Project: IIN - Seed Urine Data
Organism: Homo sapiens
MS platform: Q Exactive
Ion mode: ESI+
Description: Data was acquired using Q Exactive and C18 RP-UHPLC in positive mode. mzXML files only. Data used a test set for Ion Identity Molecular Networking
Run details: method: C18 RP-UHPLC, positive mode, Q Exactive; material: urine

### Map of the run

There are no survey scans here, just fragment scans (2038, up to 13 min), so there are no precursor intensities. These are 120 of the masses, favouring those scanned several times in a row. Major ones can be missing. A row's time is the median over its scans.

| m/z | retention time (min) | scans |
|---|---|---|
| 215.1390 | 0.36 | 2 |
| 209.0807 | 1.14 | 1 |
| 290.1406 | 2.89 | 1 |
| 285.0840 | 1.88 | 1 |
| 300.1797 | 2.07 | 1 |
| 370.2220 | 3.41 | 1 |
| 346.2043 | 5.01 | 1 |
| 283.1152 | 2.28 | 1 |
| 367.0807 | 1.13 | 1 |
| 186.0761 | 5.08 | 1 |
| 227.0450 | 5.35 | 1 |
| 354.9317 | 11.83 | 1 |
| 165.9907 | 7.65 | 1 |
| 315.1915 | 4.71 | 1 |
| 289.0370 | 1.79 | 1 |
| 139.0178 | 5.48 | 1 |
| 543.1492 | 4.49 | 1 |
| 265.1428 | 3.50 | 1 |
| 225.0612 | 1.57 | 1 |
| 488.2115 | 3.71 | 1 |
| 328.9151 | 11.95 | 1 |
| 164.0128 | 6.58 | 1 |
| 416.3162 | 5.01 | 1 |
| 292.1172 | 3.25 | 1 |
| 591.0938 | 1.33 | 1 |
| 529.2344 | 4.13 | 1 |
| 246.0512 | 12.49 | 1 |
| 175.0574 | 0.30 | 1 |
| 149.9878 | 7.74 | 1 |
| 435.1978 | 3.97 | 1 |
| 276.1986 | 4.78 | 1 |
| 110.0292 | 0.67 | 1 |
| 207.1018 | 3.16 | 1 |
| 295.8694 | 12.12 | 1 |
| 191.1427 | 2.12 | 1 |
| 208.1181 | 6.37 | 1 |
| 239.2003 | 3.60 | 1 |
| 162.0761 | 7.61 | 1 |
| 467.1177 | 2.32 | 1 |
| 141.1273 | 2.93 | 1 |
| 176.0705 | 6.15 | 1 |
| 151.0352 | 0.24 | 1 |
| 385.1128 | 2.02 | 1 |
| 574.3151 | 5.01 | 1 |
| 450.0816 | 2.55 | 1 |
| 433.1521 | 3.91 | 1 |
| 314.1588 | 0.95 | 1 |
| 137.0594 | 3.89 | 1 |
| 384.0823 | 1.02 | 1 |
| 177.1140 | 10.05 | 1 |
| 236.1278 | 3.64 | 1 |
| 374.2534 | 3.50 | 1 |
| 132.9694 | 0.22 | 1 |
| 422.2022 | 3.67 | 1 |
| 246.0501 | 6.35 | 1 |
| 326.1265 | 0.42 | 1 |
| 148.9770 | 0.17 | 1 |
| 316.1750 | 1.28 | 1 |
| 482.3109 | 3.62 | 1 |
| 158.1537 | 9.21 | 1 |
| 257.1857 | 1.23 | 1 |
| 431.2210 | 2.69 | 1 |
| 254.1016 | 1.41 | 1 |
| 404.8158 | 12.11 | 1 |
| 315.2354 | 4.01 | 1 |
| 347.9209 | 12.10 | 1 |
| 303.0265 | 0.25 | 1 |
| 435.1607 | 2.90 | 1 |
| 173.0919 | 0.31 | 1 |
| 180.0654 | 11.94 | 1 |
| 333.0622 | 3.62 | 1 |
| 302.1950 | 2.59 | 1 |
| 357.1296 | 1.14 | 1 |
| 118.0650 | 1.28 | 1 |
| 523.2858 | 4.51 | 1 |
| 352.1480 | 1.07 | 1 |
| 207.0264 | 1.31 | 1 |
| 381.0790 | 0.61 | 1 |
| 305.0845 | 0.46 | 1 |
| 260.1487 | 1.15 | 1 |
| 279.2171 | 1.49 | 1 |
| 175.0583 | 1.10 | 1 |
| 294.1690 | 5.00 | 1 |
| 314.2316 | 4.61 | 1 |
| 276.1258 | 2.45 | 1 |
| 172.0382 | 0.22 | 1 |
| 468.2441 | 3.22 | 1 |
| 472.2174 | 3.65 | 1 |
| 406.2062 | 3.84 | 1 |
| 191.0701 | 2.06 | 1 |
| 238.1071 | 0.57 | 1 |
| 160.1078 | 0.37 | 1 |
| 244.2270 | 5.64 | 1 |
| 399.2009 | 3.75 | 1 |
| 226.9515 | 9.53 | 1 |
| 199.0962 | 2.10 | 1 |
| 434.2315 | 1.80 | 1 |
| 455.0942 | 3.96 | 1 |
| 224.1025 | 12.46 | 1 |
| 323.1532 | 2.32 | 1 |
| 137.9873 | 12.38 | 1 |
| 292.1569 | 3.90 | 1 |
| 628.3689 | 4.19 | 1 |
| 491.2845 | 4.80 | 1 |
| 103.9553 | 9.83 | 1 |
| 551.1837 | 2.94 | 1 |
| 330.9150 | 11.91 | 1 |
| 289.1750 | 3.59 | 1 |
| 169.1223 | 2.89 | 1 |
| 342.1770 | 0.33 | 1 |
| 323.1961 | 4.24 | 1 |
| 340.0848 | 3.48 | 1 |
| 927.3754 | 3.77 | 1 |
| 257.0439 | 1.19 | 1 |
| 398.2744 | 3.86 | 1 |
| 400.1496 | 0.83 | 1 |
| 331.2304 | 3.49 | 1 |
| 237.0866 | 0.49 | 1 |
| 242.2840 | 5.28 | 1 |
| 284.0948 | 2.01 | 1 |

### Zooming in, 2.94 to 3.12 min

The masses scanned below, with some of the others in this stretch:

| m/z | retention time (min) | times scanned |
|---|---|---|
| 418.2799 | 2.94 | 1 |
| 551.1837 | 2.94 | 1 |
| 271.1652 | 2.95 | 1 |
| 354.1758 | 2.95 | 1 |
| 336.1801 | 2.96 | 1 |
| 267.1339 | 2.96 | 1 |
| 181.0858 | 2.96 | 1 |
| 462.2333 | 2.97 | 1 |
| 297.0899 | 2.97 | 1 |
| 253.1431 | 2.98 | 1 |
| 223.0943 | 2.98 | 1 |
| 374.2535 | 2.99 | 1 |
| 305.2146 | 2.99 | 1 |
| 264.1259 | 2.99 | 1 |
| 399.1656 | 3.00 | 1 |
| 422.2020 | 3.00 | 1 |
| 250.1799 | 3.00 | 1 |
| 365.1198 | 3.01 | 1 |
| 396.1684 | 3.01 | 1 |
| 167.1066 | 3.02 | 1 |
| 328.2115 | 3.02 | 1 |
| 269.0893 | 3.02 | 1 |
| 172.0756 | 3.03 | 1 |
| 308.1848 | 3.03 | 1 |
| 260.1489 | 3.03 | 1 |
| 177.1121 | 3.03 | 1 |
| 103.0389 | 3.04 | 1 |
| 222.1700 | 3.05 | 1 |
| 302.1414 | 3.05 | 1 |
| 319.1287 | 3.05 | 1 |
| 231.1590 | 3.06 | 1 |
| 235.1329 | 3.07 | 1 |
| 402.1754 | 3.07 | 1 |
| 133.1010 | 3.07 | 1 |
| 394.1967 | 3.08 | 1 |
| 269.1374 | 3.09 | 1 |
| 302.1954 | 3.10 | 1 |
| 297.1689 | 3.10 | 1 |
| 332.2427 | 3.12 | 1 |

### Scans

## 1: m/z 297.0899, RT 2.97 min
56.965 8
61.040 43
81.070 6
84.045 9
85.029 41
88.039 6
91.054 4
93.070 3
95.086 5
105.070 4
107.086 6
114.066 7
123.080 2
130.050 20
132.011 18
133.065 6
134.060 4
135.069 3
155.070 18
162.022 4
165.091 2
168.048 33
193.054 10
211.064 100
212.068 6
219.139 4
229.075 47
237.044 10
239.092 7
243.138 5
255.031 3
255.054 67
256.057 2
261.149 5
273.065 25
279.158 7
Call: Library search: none. No formula scored well. Mass differences fit C5H7NO3 to 168.048. By mass alone: 155.070 C8H11O3+, 130.050 C5H8NO3+, 107.086 C8H11+, 95.086 C7H11+, 88.039 C3H6NO2+, 85.029 C4H5O2+, 84.045 C4H6NO+, 81.070 C6H9+.

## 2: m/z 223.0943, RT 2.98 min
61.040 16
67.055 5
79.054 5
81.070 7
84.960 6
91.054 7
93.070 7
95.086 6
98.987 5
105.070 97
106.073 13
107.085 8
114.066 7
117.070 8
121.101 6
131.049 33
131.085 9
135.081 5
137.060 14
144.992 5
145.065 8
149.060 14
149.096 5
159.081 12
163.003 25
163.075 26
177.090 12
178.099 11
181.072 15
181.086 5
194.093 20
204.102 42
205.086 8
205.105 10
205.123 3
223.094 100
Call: Ion C10H16NaO4+, likely [M+Na]+ of C10H16O4; structure open. Another ion of the same compound would help confirm this. Confidence 0.86.
Peak assignments:
- 67.055: C5H7+
- 79.054: C6H7+
- 81.070: C6H9+
- 91.054: C7H7+
- 93.070: C7H9+
- 95.086: C7H11+
- 105.070: C8H9+
- 107.085: C8H11+
- 117.070: C9H9+
- 121.101: C9H13+
- 131.049: C9H7O+
- 131.085: C10H11+
- 135.081: C9H11O+
- 137.060: C8H9O2+
- 145.065: C10H9O+
- 149.060: C9H9O2+
- 149.096: C10H13O+
- 163.075: C10H11O2+
- 181.086: C10H13O3+
- 223.094: C10H16NaO4+ (precursor)

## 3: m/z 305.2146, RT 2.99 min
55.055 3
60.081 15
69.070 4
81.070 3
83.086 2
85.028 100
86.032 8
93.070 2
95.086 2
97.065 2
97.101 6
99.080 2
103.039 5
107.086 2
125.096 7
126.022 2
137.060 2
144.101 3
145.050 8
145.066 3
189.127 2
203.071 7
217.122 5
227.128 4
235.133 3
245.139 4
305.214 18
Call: A weak lead: CAR 8:0;O, C15H29NO5, [M+H]+. What was isolated is the M+1 isotope of that ion. Confidence 0.55.

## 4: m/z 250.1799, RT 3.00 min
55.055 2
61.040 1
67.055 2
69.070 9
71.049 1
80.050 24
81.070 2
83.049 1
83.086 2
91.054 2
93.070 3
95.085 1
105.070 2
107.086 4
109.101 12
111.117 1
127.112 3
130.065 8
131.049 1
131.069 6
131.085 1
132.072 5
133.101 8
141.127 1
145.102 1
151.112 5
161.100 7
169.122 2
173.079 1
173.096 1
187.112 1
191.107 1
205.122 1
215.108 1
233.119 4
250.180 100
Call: Ion C15H24NO2+, likely [M]+ of C15H24NO2; structure open. Confidence 0.78.
Candidates for C15H24NO2 [M]+, with the chance of each:
- 10-pyridin-1-ium-1-yldecanoic acid, O=C(O)CCCCCCCCC[n+]1ccccc1: 0.49
- not listed: 0.51
Peak assignments:
- 55.055: C4H7+
- 67.055: C5H7+
- 69.070: C5H9+
- 80.050: C5H6N+
- 81.070: C6H9+
- 83.049: C5H7O+
- 83.086: C6H11+
- 91.054: C7H7+
- 93.070: C7H9+
- 95.085: C7H11+
- 105.070: C8H9+
- 107.086: C8H11+
- 109.101: C8H13+
- 111.117: C8H15+
- 127.112: C8H15O+
- 130.065: C9H8N+
- 131.049: C9H7O+
- 131.085: C10H11+
- 133.101: C10H13+
- 141.127: C9H17O+
- 145.102: C11H13+
- 151.112: C10H15O+
- 169.122: C10H17O2+
- 173.096: C12H13O+
- 187.112: C13H15O+
- 191.107: C12H15O2+
- 205.122: C13H17O2+
- 250.180: C15H24NO2+ (precursor)

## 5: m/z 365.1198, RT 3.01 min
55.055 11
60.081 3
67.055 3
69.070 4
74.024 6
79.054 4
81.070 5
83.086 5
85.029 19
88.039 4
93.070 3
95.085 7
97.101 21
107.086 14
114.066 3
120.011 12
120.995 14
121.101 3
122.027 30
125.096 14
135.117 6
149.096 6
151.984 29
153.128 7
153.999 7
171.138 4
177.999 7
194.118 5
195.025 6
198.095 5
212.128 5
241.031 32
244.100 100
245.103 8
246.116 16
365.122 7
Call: Ion C14H25N2O5S2+, likely [M+H]+ of C14H24N2O5S2; structure open. Confidence 0.78.
Peak assignments:
- 55.055: C4H7+
- 69.070: C5H9+
- 74.024: C2H4NO2+
- 81.070: C6H9+
- 83.086: C6H11+
- 85.029: C4H5O2+
- 95.085: C7H11+
- 97.101: C7H13+
- 107.086: C8H11+
- 120.011: C3H6NO2S+
- 120.995: C3H5O3S+
- 122.027: C3H8NO2S+
- 125.096: C8H13O+
- 135.117: C10H15+
- 149.096: C10H13O+
- 151.984: C3H6NO2S2+
- 153.128: C10H17O+
- 153.999: C3H8NO2S2+
- 171.138: C10H19O2+
- 177.999: C5H8NO2S2+
- 194.118: C11H16NO2+
- 198.095: C10H16NOS+
- 212.128: C11H18NO3+
- 241.031: C6H13N2O4S2+
- 244.100: C11H18NO3S+
- 246.116: C11H20NO3S+
- 365.122: C14H25N2O5S2+ (precursor)

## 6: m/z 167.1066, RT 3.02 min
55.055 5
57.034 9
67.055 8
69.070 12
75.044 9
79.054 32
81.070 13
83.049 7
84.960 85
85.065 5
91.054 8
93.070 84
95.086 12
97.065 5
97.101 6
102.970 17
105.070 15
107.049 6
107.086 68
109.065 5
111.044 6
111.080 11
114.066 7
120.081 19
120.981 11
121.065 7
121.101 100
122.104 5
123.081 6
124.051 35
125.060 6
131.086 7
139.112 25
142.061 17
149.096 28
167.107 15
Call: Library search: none. No formula scored well. Mass differences fit H2O to 149.096, CO to 139.112, CH2O2 to 121.101, C2H4O2 to 107.086. By mass alone: 149.096 C10H13O+, 139.112 C9H15O+, 125.060 C7H9O2+, 124.051 C5H6N3O+, 123.081 C8H11O+, 121.101 C9H13+, 121.065 C8H9O+, 120.081 C8H10N+, 114.066 C4H8N3O+, 111.080 C7H11O+, 111.044 C6H7O2+, 107.086 C8H11+, 107.049 C7H7O+, 105.070 C8H9+, 97.101 C7H13+, 97.065 C6H9O+, 95.086 C7H11+, 93.070 C7H9+, 91.054 C7H7+, 85.065 C5H9O+, 83.049 C5H7O+, 81.070 C6H9+, 79.054 C6H7+, 75.044 C3H7O2+, 69.070 C5H9+, 67.055 C5H7+, 57.034 C3H5O+.

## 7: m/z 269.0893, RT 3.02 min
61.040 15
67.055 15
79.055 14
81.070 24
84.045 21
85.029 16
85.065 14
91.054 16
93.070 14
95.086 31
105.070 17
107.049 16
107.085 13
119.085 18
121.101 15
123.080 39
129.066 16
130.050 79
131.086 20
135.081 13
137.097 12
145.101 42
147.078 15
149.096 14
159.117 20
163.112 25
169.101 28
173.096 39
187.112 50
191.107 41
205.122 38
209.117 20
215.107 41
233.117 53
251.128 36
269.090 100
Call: [M+Na]+ of C13H14N2O3; best candidate, uncertain: Antineoplaston A10, O=C1CCC(NC(=O)Cc2ccccc2)C(=O)N1. Another ion of the same compound would help confirm this. Confidence 0.61.
Peak assignments:
- 67.055: C5H7+
- 79.055: C6H7+
- 81.070: C6H9+
- 84.045: C4H6NO+
- 85.029: C4H5O2+
- 85.065: C5H9O+
- 91.054: C7H7+
- 93.070: C7H9+
- 95.086: C7H11+
- 105.070: C8H9+
- 107.049: C7H7O+
- 107.085: C8H11+
- 119.085: C9H11+
- 121.101: C9H13+
- 123.080: C8H11O+
- 130.050: C5H8NO3+
- 131.086: C10H11+
- 135.081: C9H11O+
- 137.097: C9H13O+
- 145.101: C11H13+
- 149.096: C10H13O+
- 173.096: C12H13O+
- 269.090: C13H14N2NaO3+ (precursor)

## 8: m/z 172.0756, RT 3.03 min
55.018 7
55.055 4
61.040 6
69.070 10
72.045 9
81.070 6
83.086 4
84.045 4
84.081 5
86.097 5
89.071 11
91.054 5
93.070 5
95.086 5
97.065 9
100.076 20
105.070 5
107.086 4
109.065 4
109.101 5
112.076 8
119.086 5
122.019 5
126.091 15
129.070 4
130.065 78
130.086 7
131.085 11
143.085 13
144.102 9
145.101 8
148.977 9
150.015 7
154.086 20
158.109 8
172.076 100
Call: Ion formula C11H10NO+; adduct and structure open.

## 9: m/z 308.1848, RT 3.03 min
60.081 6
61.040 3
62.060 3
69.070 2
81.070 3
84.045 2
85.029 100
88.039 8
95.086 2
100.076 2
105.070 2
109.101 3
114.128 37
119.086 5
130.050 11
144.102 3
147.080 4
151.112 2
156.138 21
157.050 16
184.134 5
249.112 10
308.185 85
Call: Tentative composition C17H26NO4+. Confidence 0.65.
Peak assignments:
- 60.081: C3H10N+
- 85.029: C4H5O2+
- 88.039: C3H6NO2+
- 114.128: C7H16N+
- 119.086: C9H11+
- 130.050: C5H8NO3+
- 147.080: C10H11O+
- 156.138: C9H18NO+
- 157.050: C7H9O4+
- 184.134: C10H18NO2+
- 249.112: C14H17O4+
- 308.185: C17H26NO4+ (precursor)

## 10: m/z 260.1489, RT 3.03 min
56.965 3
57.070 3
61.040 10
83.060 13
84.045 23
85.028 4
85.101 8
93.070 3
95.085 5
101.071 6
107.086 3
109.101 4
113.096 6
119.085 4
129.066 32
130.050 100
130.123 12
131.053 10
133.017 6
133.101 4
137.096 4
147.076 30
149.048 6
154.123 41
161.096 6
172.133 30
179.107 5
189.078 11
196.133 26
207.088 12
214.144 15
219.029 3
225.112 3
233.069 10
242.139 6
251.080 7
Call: Ion formula C12H22NO5+; adduct and structure open. This scan alone may not settle the call. Confidence 0.98.
Peak assignments:
- 85.028: C4H5O2+
- 85.101: C6H13+
- 95.085: C7H11+
- 109.101: C8H13+
- 113.096: C7H13O+
- 119.085: C9H11+
- 137.096: C9H13O+
- 154.123: C9H16NO+
- 161.096: C11H13O+
- 172.133: C9H18NO2+
- 179.107: C11H15O2+
- 196.133: C11H18NO2+
- 214.144: C11H20NO3+
- 242.139: C12H20NO4+

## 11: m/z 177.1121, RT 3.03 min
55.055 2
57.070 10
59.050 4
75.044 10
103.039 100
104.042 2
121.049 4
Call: Likely (2-butoxyethoxy)acetic acid, CCCCOCCOCC(=O)O (C8H16O4, [M+H]+). Confidence 0.72.
Candidates for C8H16O4 [M+H]+, with the chance of each:
- (2-butoxyethoxy)acetic acid, CCCCOCCOCC(=O)O: 0.72
- not listed: 0.28
Peak assignments:
- 57.070: C4H9+ from *CCCC
- 59.050: C3H7O+
- 75.044: C3H7O2+
- 103.039: C4H7O3+ from *CCOCC(=O)O
- 121.049: C4H9O4+ from *OCCOCC(=O)O

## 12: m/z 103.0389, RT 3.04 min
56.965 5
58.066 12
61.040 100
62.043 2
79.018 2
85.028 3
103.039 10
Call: Tentative composition C4H7O3+. May be an in-source fragment. Some main peaks are unassigned, so the spectrum may be mixed.

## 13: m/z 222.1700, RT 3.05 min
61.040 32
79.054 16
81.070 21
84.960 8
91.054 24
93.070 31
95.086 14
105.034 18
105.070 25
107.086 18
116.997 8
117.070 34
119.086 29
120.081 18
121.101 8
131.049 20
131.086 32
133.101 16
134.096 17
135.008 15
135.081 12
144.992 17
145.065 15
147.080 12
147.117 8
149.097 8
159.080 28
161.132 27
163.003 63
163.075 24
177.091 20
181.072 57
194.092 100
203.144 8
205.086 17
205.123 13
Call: Tentative composition C10H24NO4+. Another ion of the same compound would help confirm this. Some main peaks are unassigned, so the spectrum may be mixed.

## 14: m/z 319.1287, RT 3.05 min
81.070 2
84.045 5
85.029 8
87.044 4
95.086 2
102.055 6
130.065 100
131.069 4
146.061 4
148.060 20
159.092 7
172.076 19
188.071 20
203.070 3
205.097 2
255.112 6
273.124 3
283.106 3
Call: Likely 2-[3-(1H-indol-3-yl)propanoylamino]pentanedioic acid, O=C(O)CCC(NC(=O)CCc1c[nH]c2ccccc12)C(=O)O (C16H18N2O5, [M+H]+). Confidence 0.74. Likely class: Carboxylic acids and derivatives.
Candidates for C16H18N2O5 [M+H]+, with the chance of each:
- 2-[3-(1H-indol-3-yl)propanoylamino]pentanedioic acid, O=C(O)CCC(NC(=O)CCc1c[nH]c2ccccc12)C(=O)O: 0.74
- 2-(3-indol-1-ylpropanoylamino)pentanedioic acid, O=C(O)CCC(NC(=O)CCn1ccc2ccccc21)C(=O)O: 0.04
- not listed: 0.22
Peak assignments:
- 84.045: C4H6NO+
- 85.029: C4H5O2+
- 102.055: C4H8NO2+
- 130.065: C9H8N+ indolylmethyl (quinolinium)
- 148.060: C5H10NO4+ from *NC(CCC(=O)O)C(=O)O
- 159.092: C10H11N2+
- 172.076: C11H10NO+ from *C(=O)CCc1c[nH]c2ccccc12
- 188.071: C11H10NO2+
- 255.112: C15H15N2O2+

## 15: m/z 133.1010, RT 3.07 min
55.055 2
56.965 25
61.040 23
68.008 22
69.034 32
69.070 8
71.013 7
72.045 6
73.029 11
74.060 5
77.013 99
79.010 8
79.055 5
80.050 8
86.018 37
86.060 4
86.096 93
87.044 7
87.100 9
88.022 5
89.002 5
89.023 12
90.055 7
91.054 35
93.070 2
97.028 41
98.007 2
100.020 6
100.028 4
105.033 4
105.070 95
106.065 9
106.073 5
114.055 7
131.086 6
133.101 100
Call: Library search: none. No formula scored well. Mass differences fit C2H4 to 105.070, C3H6 to 91.054. By mass alone: 131.086 C10H11+, 105.070 C8H9+, 91.054 C7H7+, 69.070 C5H9+.

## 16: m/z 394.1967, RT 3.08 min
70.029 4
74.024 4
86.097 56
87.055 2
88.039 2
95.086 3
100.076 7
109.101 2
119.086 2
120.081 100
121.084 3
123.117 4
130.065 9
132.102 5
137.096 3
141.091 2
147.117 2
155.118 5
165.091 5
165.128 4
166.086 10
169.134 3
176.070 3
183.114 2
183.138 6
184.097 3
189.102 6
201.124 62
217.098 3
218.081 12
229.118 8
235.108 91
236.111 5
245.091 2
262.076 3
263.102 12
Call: [M+H]+ of C19H27N3O6; a weak lead is Leu-Phe-Asp, CC(C)CC(N)C(=O)NC(Cc1ccccc1)C(=O)NC(CC(=O)O)C(=O)O or something close to it. Confidence 0.52.
Peak assignments:
- 70.029: C3H4NO+
- 86.097: C5H12N+
- 100.076: C5H10NO+
- 120.081: C8H10N+
- 123.117: C9H15+
- 130.065: C9H8N+
- 132.102: C6H14NO2+
- 155.118: C8H15N2O+
- 165.091: C10H13O2+
- 166.086: C9H12NO2+
- 183.138: C11H19O2+
- 189.102: C11H13N2O+
- 201.124: C9H17N2O3+
- 218.081: C12H12NO3+
- 229.118: C10H17N2O4+
- 235.108: C12H15N2O3+
- 263.102: C13H15N2O4+

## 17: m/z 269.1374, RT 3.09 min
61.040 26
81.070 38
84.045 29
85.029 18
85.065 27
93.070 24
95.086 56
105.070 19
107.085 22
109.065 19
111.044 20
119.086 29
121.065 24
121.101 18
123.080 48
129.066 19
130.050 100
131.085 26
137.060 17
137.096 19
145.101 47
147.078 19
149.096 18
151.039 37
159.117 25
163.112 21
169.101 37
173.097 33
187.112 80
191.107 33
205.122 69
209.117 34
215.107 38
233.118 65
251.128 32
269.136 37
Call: Tentative composition C14H21O5+. Confidence 0.81.
Peak assignments:
- 81.070: C6H9+
- 85.029: C4H5O2+
- 85.065: C5H9O+
- 93.070: C7H9+
- 95.086: C7H11+
- 105.070: C8H9+
- 107.085: C8H11+
- 109.065: C7H9O+
- 111.044: C6H7O2+
- 119.086: C9H11+
- 121.065: C8H9O+
- 121.101: C9H13+
- 123.080: C8H11O+
- 131.085: C10H11+
- 137.060: C8H9O2+
- 137.096: C9H13O+
- 145.101: C11H13+
- 149.096: C10H13O+
- 151.039: C8H7O3+
- 159.117: C12H15+
- 163.112: C11H15O+
- 169.101: C13H13+
- 173.097: C12H13O+
- 187.112: C13H15O+
- 191.107: C12H15O2+
- 205.122: C13H17O2+
- 209.117: C12H17O3+
- 215.107: C14H15O2+
- 233.118: C14H17O3+
- 251.128: C14H19O4+
- 269.136: C14H21O5+ (precursor)

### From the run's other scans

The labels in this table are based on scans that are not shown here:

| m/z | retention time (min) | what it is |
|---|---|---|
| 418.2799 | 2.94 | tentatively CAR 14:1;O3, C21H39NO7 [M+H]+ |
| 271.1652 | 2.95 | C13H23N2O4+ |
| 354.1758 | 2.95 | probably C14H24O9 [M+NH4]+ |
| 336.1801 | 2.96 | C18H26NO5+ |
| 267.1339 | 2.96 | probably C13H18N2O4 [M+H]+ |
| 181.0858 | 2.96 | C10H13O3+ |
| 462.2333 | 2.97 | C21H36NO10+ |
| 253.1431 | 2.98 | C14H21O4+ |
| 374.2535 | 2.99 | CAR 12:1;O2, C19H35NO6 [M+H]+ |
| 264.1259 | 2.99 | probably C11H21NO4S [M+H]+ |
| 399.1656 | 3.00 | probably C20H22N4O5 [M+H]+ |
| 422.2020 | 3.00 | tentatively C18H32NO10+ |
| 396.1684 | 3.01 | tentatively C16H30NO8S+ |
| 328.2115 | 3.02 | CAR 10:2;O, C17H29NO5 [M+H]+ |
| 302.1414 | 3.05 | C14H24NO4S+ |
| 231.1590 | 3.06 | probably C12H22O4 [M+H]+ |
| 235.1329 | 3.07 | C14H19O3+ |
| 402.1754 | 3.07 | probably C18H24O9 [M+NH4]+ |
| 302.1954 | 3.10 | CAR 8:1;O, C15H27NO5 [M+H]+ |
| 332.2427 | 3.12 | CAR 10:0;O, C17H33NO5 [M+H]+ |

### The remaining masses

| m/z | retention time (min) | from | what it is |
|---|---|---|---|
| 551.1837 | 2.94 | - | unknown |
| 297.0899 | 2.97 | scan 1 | unknown |
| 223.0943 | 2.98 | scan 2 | probably C10H16O4 [M+Na]+ |
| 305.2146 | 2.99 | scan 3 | perhaps an isotope peak of C15H30NO5+ |
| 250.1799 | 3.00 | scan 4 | probably C15H24NO2 [M]+ |
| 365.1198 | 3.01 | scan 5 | probably C14H24N2O5S2 [M+H]+ |
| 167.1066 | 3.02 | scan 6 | unknown |
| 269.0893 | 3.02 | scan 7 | tentatively Antineoplaston A10, C13H14N2O3 [M+Na]+ |
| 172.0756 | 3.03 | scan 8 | probably C11H10NO+ |
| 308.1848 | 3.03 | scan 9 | tentatively C17H26NO4+ |
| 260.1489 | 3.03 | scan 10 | probably C12H22NO5+ |
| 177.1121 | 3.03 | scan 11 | likely (2-butoxyethoxy)acetic acid, C8H16O4 [M+H]+, usually a lab contaminant |
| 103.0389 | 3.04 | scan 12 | tentatively C4H7O3+ (the spectrum may be mixed) |
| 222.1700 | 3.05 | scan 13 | tentatively C10H24NO4+ (the spectrum may be mixed) |
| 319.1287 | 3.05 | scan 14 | likely 2-[3-(1H-indol-3-yl)propanoylamino]pentanedioic acid, C16H18N2O5 [M+H]+ |
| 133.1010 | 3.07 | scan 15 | unknown |
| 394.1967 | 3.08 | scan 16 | tentatively Leu-Phe-Asp or an isomer, C19H27N3O6 [M+H]+ |
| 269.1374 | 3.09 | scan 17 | tentatively C14H21O5+ |
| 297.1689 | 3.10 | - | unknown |